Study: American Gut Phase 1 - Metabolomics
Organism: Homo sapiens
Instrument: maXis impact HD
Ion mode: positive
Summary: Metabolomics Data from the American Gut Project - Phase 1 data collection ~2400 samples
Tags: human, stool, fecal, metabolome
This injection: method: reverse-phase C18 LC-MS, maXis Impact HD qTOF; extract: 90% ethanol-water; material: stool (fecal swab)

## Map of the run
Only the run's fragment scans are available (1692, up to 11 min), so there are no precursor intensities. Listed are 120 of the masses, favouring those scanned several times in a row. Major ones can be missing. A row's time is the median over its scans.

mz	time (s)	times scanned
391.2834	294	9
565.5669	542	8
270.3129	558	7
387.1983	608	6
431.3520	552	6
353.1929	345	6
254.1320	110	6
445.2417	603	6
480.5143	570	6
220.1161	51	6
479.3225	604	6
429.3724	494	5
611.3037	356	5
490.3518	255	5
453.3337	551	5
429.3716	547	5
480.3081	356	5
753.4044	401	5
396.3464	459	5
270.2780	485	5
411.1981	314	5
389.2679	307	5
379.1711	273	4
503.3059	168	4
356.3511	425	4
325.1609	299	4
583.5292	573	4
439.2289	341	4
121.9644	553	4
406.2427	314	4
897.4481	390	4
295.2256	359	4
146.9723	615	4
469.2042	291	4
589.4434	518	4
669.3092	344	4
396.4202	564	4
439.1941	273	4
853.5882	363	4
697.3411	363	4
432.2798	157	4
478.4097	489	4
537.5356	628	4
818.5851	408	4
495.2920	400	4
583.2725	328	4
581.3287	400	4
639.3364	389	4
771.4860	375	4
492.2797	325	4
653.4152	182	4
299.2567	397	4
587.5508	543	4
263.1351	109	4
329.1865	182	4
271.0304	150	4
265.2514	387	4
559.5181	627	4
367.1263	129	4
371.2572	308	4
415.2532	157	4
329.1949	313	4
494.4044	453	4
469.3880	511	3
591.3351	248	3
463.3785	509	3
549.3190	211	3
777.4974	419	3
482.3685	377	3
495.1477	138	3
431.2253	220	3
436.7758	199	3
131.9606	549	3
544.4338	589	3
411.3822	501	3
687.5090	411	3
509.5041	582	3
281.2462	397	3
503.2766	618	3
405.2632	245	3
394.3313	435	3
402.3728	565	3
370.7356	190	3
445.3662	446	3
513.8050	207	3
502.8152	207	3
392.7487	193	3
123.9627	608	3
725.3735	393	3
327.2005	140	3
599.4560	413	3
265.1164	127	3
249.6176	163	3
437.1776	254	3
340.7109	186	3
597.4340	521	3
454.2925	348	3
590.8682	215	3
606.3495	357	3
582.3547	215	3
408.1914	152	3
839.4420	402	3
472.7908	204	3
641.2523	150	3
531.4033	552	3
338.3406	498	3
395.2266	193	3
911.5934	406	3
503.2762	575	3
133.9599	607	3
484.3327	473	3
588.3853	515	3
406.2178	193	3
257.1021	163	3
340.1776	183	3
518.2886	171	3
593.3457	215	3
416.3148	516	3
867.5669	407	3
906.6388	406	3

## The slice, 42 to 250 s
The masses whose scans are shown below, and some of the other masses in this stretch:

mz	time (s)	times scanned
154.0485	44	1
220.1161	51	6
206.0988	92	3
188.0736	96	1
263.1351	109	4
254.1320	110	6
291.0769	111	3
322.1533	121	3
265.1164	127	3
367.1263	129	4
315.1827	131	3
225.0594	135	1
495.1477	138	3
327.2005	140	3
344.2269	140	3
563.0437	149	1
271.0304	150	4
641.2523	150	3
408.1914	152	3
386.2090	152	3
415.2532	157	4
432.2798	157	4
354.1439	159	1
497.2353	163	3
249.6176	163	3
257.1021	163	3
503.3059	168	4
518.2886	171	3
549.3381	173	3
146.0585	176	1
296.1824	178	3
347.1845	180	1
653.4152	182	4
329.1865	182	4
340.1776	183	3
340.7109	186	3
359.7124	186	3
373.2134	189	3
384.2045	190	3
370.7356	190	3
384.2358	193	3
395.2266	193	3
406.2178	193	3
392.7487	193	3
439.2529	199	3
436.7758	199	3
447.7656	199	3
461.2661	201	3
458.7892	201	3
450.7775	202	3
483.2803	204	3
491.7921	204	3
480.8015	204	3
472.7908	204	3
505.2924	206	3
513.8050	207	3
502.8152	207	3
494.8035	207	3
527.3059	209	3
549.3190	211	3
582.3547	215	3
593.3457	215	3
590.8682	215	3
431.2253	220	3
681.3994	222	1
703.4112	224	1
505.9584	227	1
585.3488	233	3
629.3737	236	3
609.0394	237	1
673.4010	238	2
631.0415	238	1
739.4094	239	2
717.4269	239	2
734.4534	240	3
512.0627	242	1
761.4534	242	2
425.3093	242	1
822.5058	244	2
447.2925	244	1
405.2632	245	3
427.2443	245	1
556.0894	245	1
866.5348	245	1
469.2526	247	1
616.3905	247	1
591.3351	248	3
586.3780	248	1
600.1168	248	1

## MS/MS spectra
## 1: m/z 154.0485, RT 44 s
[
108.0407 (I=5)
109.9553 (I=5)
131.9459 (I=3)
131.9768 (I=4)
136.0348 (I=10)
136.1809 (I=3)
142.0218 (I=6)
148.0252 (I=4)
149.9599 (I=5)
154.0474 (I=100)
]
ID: Tentative composition C7H8NO3+. This scan alone may not settle the call.

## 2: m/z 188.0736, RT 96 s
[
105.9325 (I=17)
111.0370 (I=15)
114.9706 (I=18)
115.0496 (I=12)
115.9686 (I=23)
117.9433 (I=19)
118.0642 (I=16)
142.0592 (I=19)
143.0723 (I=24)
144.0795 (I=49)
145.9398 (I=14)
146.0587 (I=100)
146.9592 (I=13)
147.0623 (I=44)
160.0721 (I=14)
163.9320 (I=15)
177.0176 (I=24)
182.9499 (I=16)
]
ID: No annotation.

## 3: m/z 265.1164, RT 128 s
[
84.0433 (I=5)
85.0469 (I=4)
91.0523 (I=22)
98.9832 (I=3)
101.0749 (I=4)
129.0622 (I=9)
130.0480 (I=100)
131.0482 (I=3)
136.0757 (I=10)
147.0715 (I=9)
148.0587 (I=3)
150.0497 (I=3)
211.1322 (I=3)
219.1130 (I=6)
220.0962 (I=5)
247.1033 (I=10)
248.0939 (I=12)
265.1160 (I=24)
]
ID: C13H16N2O4, seen as [M+H]+; assigned to Phenylacetylglutamine, NC(=O)CCC(NC(=O)Cc1ccccc1)C(=O)O. Estimated probability 0.92. Likely class: Carboxylic acids and derivatives.
Peak assignments: 84.0433: C4H6NO+ (loss of C9H11NO3) | 91.0523: C7H7+ benzyl/tropylium | 130.0480: C5H8NO3+ (piece *C(CCC(N)=O)C(=O)O) | 136.0757: C8H10NO+ (piece *NC(=O)Cc1ccccc1) | 220.0962: C12H14NO3+ (loss of CH3NO) | 265.1160: C13H17N2O4+ precursor
Ranked candidates for C13H16N2O4 [M+H]+: Phenylacetylglutamine, NC(=O)CCC(NC(=O)Cc1ccccc1)C(=O)O, p=0.92 | not listed, p=0.08

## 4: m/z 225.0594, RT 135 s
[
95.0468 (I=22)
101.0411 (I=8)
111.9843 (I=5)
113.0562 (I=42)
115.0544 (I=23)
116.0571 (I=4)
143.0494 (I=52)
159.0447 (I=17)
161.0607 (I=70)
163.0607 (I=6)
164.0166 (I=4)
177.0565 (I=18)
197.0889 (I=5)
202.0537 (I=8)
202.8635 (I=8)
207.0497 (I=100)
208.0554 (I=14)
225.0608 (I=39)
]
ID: Likely formula C8H16O3S2 ([M+H]+, ion C8H17O3S2+). Estimated probability 0.83.
Peak assignments: 101.0411: C5H9S+ (loss of C3H8O3S) | 161.0607: C7H13O2S+ (loss of CH4OS) | 163.0607: C7H15S2+ (loss of CH2O3) | 177.0565: C7H13O3S+ (loss of CH4S) | 207.0497: C8H15O2S2+ (loss of H2O) | 225.0608: C8H17O3S2+ precursor

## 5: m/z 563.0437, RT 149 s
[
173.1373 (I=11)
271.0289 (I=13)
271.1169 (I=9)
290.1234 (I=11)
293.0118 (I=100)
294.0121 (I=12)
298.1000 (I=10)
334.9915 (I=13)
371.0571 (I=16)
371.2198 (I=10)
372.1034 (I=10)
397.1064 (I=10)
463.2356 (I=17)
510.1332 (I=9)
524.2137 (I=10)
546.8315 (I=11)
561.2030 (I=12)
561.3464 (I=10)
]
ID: By mass alone: 173.1373 C7H17N4O+.

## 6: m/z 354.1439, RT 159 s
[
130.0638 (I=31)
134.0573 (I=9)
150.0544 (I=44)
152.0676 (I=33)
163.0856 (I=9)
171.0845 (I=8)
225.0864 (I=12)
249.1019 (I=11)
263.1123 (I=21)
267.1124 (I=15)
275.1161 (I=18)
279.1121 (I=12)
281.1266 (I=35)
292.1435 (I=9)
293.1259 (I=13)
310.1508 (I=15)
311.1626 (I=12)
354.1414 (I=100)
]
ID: Likely formula C19H19N3O4 ([M+H]+, ion C19H20N3O4+). Estimated probability 0.81.
Peak assignments: 130.0638: C9H8N+ | 150.0544: C8H8NO2+ | 163.0856: C9H11N2O+ (loss of C10H9NO3) | 225.0864: C10H13N2O4+ (loss of C9H7N) | 249.1019: C16H13N2O+ (loss of C3H7NO3) | 263.1123: C14H17NO4+• | 267.1124: C16H15N2O2+ (loss of C3H5NO2) | 275.1161: C18H15N2O+ (loss of CH5NO3) | 279.1121: C17H15N2O2+ (loss of C2H5NO2) | 281.1266: C17H17N2O2+ (loss of C2H3NO2) | 292.1435: C18H18N3O+ (loss of CH2O3) | 293.1259: C18H17N2O2+ (loss of CH3NO2) | 310.1508: C18H20N3O2+ (loss of CO2) | 354.1414: C19H20N3O4+ precursor
Ranked candidates for C19H19N3O4 [M+H]+: Cc1ncc(CO)c(C2NC(C(=O)O)Cc3c2[nH]c2ccccc32)c1O, p=0.46 | Cc1ncc(CO)c(C=NC(Cc2c[nH]c3ccccc23)C(=O)O)c1O, p=0.09 | O=C(O)C1=CC(=CC=NC(Cc2c[nH]c3ccccc23)C(=O)O)CCN1, p=0.03 | not listed, p=0.42

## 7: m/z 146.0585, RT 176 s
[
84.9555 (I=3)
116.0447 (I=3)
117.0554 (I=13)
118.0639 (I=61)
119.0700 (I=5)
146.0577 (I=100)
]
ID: Ion formula C9H8NO+; adduct and structure open. Estimated probability 1.00.
Peak assignments: 117.0554: C8H7N+• | 118.0639: C8H8N+ (loss of CO) | 146.0577: C9H8NO+ precursor

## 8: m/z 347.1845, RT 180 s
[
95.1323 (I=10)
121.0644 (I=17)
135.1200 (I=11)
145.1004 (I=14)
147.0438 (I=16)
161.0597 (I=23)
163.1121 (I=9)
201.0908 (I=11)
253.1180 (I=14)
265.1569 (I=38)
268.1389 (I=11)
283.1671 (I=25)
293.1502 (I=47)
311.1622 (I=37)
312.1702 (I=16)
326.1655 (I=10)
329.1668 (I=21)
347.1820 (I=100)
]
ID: Ion formula C20H27O5+; adduct and structure open. Estimated probability 0.99.
Peak assignments: 121.0644: C8H9O+ | 145.1004: C11H13+ | 147.0438: C9H7O2+ | 265.1569: C19H21O+ | 283.1671: C19H23O2+ (loss of CH2O2 + H2O) | 293.1502: C20H21O2+ (loss of 3 H2O) | 311.1622: C20H23O3+ (loss of 2 H2O) | 312.1702: C20H24O3+• | 347.1820: C20H27O5+ precursor

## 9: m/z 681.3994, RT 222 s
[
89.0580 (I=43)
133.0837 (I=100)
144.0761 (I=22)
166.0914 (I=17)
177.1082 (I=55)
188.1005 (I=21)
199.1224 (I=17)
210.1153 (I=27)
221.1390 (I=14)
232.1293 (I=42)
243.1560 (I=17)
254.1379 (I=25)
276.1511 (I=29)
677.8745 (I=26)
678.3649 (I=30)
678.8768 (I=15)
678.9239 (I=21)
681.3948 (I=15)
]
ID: By mass alone: 89.0580 C4H9O2+. Often a marker: 89.0580 (polyethylene glycol unit); isomers are possible.

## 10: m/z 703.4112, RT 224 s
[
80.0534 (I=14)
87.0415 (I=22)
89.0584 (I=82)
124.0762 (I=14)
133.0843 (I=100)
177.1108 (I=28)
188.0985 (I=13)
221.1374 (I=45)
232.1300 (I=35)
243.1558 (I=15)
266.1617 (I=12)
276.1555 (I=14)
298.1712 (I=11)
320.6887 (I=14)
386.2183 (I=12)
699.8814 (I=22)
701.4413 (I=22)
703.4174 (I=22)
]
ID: Tentative composition C32H63O16+. This ion alone may not settle the call. Estimated probability 0.73.
Peak assignments: 89.0584: C4H9O2+ | 177.1108: C8H17O4+ | 221.1374: C10H21O5+ | 243.1558: C13H23O4+ | 298.1712: C23H22+• | 386.2183: C27H30O2+•

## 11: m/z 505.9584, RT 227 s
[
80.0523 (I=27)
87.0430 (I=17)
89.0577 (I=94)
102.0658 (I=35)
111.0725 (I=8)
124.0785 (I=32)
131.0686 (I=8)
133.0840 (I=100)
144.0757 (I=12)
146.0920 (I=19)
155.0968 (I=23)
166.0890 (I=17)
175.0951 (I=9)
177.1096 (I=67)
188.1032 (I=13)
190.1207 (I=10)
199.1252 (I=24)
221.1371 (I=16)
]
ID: By mass alone: 89.0577 C4H9O2+, 87.0430 C4H7O2+. Often a marker: 89.0577 (polyethylene glycol unit); isomers are possible.

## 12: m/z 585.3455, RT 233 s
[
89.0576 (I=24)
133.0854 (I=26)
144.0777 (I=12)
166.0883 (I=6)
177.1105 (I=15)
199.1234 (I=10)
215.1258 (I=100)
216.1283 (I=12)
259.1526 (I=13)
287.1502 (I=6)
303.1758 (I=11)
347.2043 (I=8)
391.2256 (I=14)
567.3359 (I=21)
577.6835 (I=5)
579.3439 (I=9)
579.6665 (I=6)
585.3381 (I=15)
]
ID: Likely formula C27H52O13 ([M+H]+, ion C27H53O13+). Estimated probability 0.90.
Peak assignments: 177.1105: C8H17O4+ | 215.1258: C11H19O4+ | 259.1526: C13H23O5+ | 303.1758: C15H27O6+ | 347.2043: C17H31O7+ | 567.3359: C27H51O12+ (loss of H2O) | 585.3381: C27H53O13+ precursor
Ranked candidates for C27H52O13 [M+H]+: O=C(O)CCCCCCCC(=O)OCCOCCOCCOCCOCCOCCOCCOCCOCCO (in silico), p=0.17 | O=C(CCCCCCCC(=O)OCCOCCOCCOCCOCCO)OCCOCCOCCOCCO (in silico), p=0.04 | not listed, p=0.79

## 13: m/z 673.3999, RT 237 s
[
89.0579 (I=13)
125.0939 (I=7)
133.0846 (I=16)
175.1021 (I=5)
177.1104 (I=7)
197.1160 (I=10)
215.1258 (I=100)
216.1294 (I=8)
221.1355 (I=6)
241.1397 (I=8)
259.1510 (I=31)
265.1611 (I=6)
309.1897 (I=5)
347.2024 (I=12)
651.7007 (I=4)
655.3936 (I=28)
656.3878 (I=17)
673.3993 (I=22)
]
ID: Likely formula C31H60O15 ([M+H]+, ion C31H61O15+). Estimated probability 0.95.
Peak assignments: 89.0579: C4H9O2+ | 125.0939: C8H13O+ | 177.1104: C8H17O4+ | 197.1160: C11H17O3+ | 215.1258: C11H19O4+ | 221.1355: C10H21O5+ | 241.1397: C13H21O4+ | 259.1510: C13H23O5+ | 265.1611: C12H25O6+ | 309.1897: C14H29O7+ | 347.2024: C17H31O7+ | 673.3993: C31H61O15+ precursor
Ranked candidates for C31H60O15 [M+H]+: O=C(O)CCCCCCCC(=O)OCCOCCOCCOCCOCCOCCOCCOCCOCCOCCOCCO (in silico), p=0.22 | not listed, p=0.78

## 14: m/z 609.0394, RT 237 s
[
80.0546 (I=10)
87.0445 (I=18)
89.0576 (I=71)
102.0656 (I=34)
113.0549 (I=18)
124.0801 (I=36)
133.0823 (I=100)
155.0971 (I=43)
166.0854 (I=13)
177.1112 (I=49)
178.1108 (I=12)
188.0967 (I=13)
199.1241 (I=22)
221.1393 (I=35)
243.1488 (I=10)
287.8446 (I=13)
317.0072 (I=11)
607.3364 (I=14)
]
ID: By mass alone: 87.0445 C4H7O2+.

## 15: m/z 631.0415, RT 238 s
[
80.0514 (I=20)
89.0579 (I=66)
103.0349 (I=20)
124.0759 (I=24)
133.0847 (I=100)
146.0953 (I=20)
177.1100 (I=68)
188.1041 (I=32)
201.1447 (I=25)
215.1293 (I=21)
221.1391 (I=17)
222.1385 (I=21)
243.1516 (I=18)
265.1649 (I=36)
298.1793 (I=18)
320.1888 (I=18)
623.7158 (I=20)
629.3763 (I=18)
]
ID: By mass alone: 146.0953 C10H12N+, 89.0579 C4H9O2+. Often a marker: 89.0579 (polyethylene glycol unit); isomers are possible.

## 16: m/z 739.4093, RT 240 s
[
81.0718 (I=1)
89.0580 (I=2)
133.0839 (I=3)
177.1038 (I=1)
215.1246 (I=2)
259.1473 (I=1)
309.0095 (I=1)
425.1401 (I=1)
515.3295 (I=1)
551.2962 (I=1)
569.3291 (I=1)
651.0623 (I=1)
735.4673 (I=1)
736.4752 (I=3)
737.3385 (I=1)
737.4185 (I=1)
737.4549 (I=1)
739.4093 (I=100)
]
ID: By mass alone: 89.0580 C4H9O2+. Often a marker: 89.0580 (polyethylene glycol unit); isomers are possible.

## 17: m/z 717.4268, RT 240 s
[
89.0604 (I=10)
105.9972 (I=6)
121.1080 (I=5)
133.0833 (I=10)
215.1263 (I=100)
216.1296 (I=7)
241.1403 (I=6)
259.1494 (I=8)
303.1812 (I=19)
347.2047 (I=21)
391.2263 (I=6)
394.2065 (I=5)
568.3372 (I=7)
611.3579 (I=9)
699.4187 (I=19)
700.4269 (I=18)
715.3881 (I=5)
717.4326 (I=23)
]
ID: Likely formula C33H64O16 ([M+H]+, ion C33H65O16+). This scan alone may not settle the call. Estimated probability 0.92.
Peak assignments: 215.1263: C11H19O4+ | 241.1403: C13H21O4+ | 347.2047: C17H31O7+ | 611.3579: C29H55O13+ (loss of C4H10O3)
Ranked candidates for C33H64O16 [M+H]+: O=C(O)CCCCCCCC(=O)OCCOCCOCCOCCOCCOCCOCCOCCOCCOCCOCCOCCO (in silico), p=0.19 | not listed, p=0.81

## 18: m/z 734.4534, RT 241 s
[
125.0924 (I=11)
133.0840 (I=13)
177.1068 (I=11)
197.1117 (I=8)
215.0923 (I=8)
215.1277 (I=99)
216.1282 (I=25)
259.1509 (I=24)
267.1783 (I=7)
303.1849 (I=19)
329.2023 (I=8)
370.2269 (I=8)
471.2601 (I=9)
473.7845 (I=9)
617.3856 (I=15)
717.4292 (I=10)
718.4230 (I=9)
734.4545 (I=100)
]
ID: Appears at about the same time as scan 17, and together they fit one molecule, C33H64O16, as [M+H]+ there and [M+NH4]+ here. Going by this scan only: Unassigned.

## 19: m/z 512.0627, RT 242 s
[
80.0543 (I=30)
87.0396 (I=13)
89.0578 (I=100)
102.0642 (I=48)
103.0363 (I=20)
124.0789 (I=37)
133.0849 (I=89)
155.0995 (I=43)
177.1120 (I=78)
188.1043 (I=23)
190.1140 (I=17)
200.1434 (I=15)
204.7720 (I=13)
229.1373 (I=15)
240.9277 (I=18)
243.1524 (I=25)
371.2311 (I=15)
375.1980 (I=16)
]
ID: By mass alone: 102.0642 C3H8N3O+, 89.0578 C4H9O2+. Often a marker: 89.0578 (polyethylene glycol unit); isomers are possible.

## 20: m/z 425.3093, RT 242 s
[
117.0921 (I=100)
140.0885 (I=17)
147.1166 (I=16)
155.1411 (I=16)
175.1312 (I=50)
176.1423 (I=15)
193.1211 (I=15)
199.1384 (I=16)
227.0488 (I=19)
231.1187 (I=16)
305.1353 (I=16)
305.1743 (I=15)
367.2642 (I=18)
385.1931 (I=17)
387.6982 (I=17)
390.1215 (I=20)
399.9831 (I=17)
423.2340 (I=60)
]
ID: Tentative composition C21H45O8+.

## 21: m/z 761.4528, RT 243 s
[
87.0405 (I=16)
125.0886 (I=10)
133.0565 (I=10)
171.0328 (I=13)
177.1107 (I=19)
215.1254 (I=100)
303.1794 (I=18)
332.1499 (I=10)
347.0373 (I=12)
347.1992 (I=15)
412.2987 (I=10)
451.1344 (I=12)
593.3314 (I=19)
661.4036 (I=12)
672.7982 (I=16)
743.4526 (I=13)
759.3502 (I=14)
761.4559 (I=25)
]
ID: Likely formula C35H68O17 ([M+H]+, ion C35H69O17+). This scan alone may not settle the call. Estimated probability 0.87.
Peak assignments: 177.1107: C8H17O4+ | 215.1254: C11H19O4+ | 303.1794: C15H27O6+ | 347.1992: C24H27O2+ | 593.3314: C25H53O15+ (loss of C10H16O2)
Ranked candidates for C35H68O17 [M+H]+: O=C(O)CCCCCCCC(=O)OCCOCCOCCOCCOCCOCCOCCOCCOCCOCCOCCOCCOCCO (in silico), p=0.15 | not listed, p=0.85

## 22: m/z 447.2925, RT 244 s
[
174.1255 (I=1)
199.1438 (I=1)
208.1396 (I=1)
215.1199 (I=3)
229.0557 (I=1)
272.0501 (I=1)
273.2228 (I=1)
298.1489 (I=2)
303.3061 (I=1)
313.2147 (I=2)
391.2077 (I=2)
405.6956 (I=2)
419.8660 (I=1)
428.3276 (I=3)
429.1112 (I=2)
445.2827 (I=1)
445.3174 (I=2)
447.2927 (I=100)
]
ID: Tentative composition C21H44NaO8+. This ion alone may not settle the call.

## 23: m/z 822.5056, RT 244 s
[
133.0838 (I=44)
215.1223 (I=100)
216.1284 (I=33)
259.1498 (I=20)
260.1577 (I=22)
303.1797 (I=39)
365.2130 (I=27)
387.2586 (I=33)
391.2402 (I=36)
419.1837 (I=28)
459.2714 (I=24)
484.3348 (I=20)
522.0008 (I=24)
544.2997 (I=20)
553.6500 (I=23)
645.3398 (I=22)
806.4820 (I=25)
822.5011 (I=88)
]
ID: Tentative composition C37H76NO18+. This scan alone may not settle the call.

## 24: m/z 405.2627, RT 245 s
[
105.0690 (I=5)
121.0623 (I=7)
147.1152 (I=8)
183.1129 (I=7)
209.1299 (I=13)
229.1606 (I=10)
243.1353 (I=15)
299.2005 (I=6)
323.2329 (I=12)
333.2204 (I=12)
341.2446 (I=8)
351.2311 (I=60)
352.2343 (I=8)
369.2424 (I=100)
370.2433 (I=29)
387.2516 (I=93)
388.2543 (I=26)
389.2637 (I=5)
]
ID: Ion formula C24H37O5+; adduct and structure open. Estimated probability 1.00. Likely class: Steroids and steroid derivatives.
Peak assignments: 105.0690: C8H9+ | 147.1152: C11H15+ | 209.1299: C16H17+ | 243.1353: C16H19O2+ (loss of C8H18O3) | 323.2329: C23H31O+ | 333.2204: C24H29O+ | 341.2446: C23H33O2+ (loss of CH2O2 + H2O) | 351.2311: C24H31O2+ (loss of 3 H2O) | 387.2516: C24H35O4+ (loss of H2O)

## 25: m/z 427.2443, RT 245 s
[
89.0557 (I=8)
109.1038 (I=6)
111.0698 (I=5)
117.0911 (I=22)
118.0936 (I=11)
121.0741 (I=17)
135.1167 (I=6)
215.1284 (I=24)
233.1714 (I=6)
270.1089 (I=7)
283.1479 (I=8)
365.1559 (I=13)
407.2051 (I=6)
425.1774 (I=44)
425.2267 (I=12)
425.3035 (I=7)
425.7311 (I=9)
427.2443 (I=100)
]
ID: Tentative composition C24H36NaO5+. This scan alone may not settle the call.

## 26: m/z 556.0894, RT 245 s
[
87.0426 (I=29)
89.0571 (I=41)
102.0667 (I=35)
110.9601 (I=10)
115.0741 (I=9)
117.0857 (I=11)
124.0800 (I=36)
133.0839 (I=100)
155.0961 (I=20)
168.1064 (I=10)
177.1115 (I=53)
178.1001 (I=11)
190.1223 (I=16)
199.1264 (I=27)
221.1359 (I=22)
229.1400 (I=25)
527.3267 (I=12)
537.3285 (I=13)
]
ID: By mass alone: 87.0426 C4H7O2+.

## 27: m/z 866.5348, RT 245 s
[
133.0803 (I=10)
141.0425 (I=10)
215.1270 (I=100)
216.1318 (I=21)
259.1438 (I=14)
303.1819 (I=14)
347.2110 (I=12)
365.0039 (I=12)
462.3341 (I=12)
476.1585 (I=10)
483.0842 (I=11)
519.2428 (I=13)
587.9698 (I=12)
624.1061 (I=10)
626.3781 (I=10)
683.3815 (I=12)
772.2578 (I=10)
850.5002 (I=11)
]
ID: Likely formula C39H76O19 ([M+NH4]+, ion C39H80NO19+). This scan alone may not settle the call. Estimated probability 0.85.
Peak assignments: 215.1270: C11H19O4+ | 303.1819: C18H25NO3+• | 462.3341: C31H44NO2+
Ranked candidates for C39H76O19 [M+NH4]+: O=C(O)CCCCCCCC(=O)OCCOCCOCCOCCOCCOCCOCCOCCOCCOCCOCCOCCOCCOCCOCCO (in silico), p=0.17 | not listed, p=0.83

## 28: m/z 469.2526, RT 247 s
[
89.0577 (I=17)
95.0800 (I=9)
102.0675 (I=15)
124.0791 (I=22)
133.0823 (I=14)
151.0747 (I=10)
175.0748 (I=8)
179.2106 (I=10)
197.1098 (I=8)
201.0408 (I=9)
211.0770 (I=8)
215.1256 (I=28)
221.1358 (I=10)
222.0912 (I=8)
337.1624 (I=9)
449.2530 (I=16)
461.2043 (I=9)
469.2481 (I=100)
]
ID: Tentative composition C26H38NaO6+. This ion alone may not settle the call.

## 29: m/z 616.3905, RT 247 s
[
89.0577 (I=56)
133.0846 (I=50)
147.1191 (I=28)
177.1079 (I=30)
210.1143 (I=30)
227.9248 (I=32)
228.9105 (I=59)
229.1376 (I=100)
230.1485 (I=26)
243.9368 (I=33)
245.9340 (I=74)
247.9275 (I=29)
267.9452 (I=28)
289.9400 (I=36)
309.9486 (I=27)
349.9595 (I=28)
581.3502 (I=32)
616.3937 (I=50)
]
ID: Mass differences fit H2O + NH3 to 581.3502. By mass alone: 89.0577 C4H9O2+. Often a marker: 89.0577 (polyethylene glycol unit); isomers are possible.

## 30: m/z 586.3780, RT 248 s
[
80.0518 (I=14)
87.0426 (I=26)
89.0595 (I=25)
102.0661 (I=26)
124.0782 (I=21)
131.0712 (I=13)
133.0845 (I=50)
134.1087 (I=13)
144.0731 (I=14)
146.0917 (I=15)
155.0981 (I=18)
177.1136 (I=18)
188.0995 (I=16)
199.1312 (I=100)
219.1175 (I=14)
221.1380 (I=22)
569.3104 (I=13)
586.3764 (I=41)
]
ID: Likely formula C27H52O12 ([M+NH4]+, ion C27H56NO12+). This scan alone may not settle the call. Estimated probability 0.75.
Peak assignments: 87.0426: C4H7O2+ | 89.0595: C4H9O2+ | 134.1087: C10H14+• | 177.1136: C11H15NO+• | 199.1312: C11H19O3+ | 221.1380: C10H21O5+ | 586.3764: C27H56NO12+ precursor

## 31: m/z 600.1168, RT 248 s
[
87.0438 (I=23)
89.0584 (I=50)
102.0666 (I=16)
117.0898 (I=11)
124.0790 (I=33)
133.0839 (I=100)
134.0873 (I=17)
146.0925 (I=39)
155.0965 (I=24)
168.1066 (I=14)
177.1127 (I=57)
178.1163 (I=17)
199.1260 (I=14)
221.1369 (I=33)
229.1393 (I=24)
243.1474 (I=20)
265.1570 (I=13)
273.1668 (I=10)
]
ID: By mass alone: 89.0584 C4H9O2+, 87.0438 C4H7O2+. Often a marker: 89.0584 (polyethylene glycol unit); isomers are possible.

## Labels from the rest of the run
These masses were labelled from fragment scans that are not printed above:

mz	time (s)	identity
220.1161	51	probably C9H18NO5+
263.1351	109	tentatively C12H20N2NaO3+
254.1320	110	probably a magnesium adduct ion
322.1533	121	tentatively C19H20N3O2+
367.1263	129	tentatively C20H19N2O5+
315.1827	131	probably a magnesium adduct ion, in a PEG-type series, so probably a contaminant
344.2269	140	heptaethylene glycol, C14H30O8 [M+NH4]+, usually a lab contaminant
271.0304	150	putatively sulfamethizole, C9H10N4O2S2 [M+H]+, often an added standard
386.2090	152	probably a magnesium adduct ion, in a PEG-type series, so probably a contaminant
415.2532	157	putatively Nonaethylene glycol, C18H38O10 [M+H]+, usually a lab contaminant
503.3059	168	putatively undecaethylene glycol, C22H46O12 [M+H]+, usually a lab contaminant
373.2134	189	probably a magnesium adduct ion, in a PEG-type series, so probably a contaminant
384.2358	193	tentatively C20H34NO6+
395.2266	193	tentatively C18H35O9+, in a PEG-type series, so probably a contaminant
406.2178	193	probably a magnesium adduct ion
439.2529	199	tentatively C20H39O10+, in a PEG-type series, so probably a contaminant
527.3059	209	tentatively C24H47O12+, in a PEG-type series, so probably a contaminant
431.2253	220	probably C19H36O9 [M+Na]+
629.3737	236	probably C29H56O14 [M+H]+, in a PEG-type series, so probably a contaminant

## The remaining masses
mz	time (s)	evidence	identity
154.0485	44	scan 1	tentatively C7H8NO3+
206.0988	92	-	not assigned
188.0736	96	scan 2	not assigned
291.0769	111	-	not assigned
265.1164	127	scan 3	Phenylacetylglutamine, C13H16N2O4 [M+H]+
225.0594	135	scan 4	probably C8H16O3S2 [M+H]+
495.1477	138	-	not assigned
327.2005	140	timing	probably [M+H]+ of the molecule that gives 344.2269 (heptaethylene glycol), usually a lab contaminant
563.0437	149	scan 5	not assigned
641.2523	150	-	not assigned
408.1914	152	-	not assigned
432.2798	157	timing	probably [M+NH4]+ of the molecule that gives 415.2532 (putatively Nonaethylene glycol), usually a lab contaminant
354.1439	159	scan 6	probably C19H19N3O4 [M+H]+
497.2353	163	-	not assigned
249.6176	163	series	likely a PEG-type polymer or detergent, one of a series 44.026 Da apart in neutral mass
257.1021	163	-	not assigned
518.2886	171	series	likely a PEG-type polymer or detergent, one of a series 44.026 Da apart in neutral mass
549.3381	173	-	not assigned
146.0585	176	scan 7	C9H8NO+
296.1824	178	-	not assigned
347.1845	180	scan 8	C20H27O5+
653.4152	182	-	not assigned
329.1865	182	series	likely a PEG-type polymer or detergent, one of a series 44.026 Da apart in neutral mass
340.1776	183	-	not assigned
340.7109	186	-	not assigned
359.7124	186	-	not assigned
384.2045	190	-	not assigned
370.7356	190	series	likely a PEG-type polymer or detergent, one of a series 44.026 Da apart in neutral mass
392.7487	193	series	likely a PEG-type polymer or detergent, one of a series 44.026 Da apart in neutral mass
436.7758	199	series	likely a PEG-type polymer or detergent, one of a series 44.026 Da apart in neutral mass
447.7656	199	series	likely a PEG-type polymer or detergent, one of a series 44.026 Da apart in neutral mass
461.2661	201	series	likely a PEG-type polymer or detergent, one of a series 44.026 Da apart in neutral mass
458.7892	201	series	likely a PEG-type polymer or detergent, one of a series 44.026 Da apart in neutral mass
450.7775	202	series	likely a PEG-type polymer or detergent, one of a series 44.026 Da apart in neutral mass
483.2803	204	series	likely a PEG-type polymer or detergent, one of a series 44.026 Da apart in neutral mass
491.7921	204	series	likely a PEG-type polymer or detergent, one of a series 44.026 Da apart in neutral mass
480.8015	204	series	likely a PEG-type polymer or detergent, one of a series 44.026 Da apart in neutral mass
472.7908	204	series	likely a PEG-type polymer or detergent, one of a series 44.026 Da apart in neutral mass
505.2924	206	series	likely a PEG-type polymer or detergent, one of a series 44.026 Da apart in neutral mass
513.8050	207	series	likely a PEG-type polymer or detergent, one of a series 44.026 Da apart in neutral mass
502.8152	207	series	likely a PEG-type polymer or detergent, one of a series 44.026 Da apart in neutral mass
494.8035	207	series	likely a PEG-type polymer or detergent, one of a series 44.026 Da apart in neutral mass
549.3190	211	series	likely a PEG-type polymer or detergent, one of a series 44.026 Da apart in neutral mass
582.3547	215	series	likely a PEG-type polymer or detergent, one of a series 44.026 Da apart in neutral mass
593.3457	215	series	likely a PEG-type polymer or detergent, one of a series 44.026 Da apart in neutral mass
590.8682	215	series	likely a PEG-type polymer or detergent, one of a series 44.026 Da apart in neutral mass
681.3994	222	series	likely a PEG-type polymer or detergent, one of a series 44.026 Da apart in neutral mass
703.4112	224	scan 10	tentatively C32H63O16+, in a PEG-type series, so probably a contaminant
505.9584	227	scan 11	not assigned
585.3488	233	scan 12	probably C27H52O13 [M+H]+, in a PEG-type series, so probably a contaminant
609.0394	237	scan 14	not assigned
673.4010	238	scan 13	probably C31H60O15 [M+H]+, in a PEG-type series, so probably a contaminant
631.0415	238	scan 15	not assigned
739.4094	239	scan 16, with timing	probably [M+Na]+ of the molecule that gives 717.4269 (C33H64O16), in a PEG-type series, so probably a contaminant
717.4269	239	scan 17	probably C33H64O16 [M+H]+, in a PEG-type series, so probably a contaminant
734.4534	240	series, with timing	probably [M+NH4]+ of the molecule that gives 717.4269 (C33H64O16), in a PEG-type series, so probably a contaminant
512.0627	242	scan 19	not assigned
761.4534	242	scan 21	probably C35H68O17 [M+H]+, in a PEG-type series, so probably a contaminant
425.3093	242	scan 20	tentatively C21H45O8+
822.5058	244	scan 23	tentatively C37H76NO18+, in a PEG-type series, so probably a contaminant
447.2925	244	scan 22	tentatively C21H44NaO8+
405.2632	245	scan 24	C24H37O5+
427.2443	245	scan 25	tentatively C24H36NaO5+
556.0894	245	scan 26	not assigned
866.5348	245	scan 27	probably C39H76O19 [M+NH4]+, in a PEG-type series, so probably a contaminant
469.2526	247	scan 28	tentatively C26H38NaO6+
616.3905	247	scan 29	not assigned
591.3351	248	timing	probably [M+Na]+ of the molecule that gives 586.3780 (C27H52O12)
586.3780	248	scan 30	probably C27H52O12 [M+NH4]+
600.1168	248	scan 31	not assigned

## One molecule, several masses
- At 140 s, 2 masses probably come from one molecule, heptaethylene glycol (C14H30O8), usually a lab contaminant: 344.2269 [M+NH4]+ and 327.2005 [M+H]+.
- At 157 s, 2 masses probably come from one molecule, putatively Nonaethylene glycol (C18H38O10), usually a lab contaminant: 415.2532 [M+H]+ and 432.2798 [M+NH4]+.
- At 239 s, 3 masses probably come from one molecule, C33H64O16, in a PEG-type series, so probably a contaminant: 717.4269 [M+H]+, 739.4094 [M+Na]+ and 734.4534 [M+NH4]+.
- At 248 s, 2 masses probably come from one molecule, C27H52O12: 586.3780 [M+NH4]+ and 591.3351 [M+Na]+.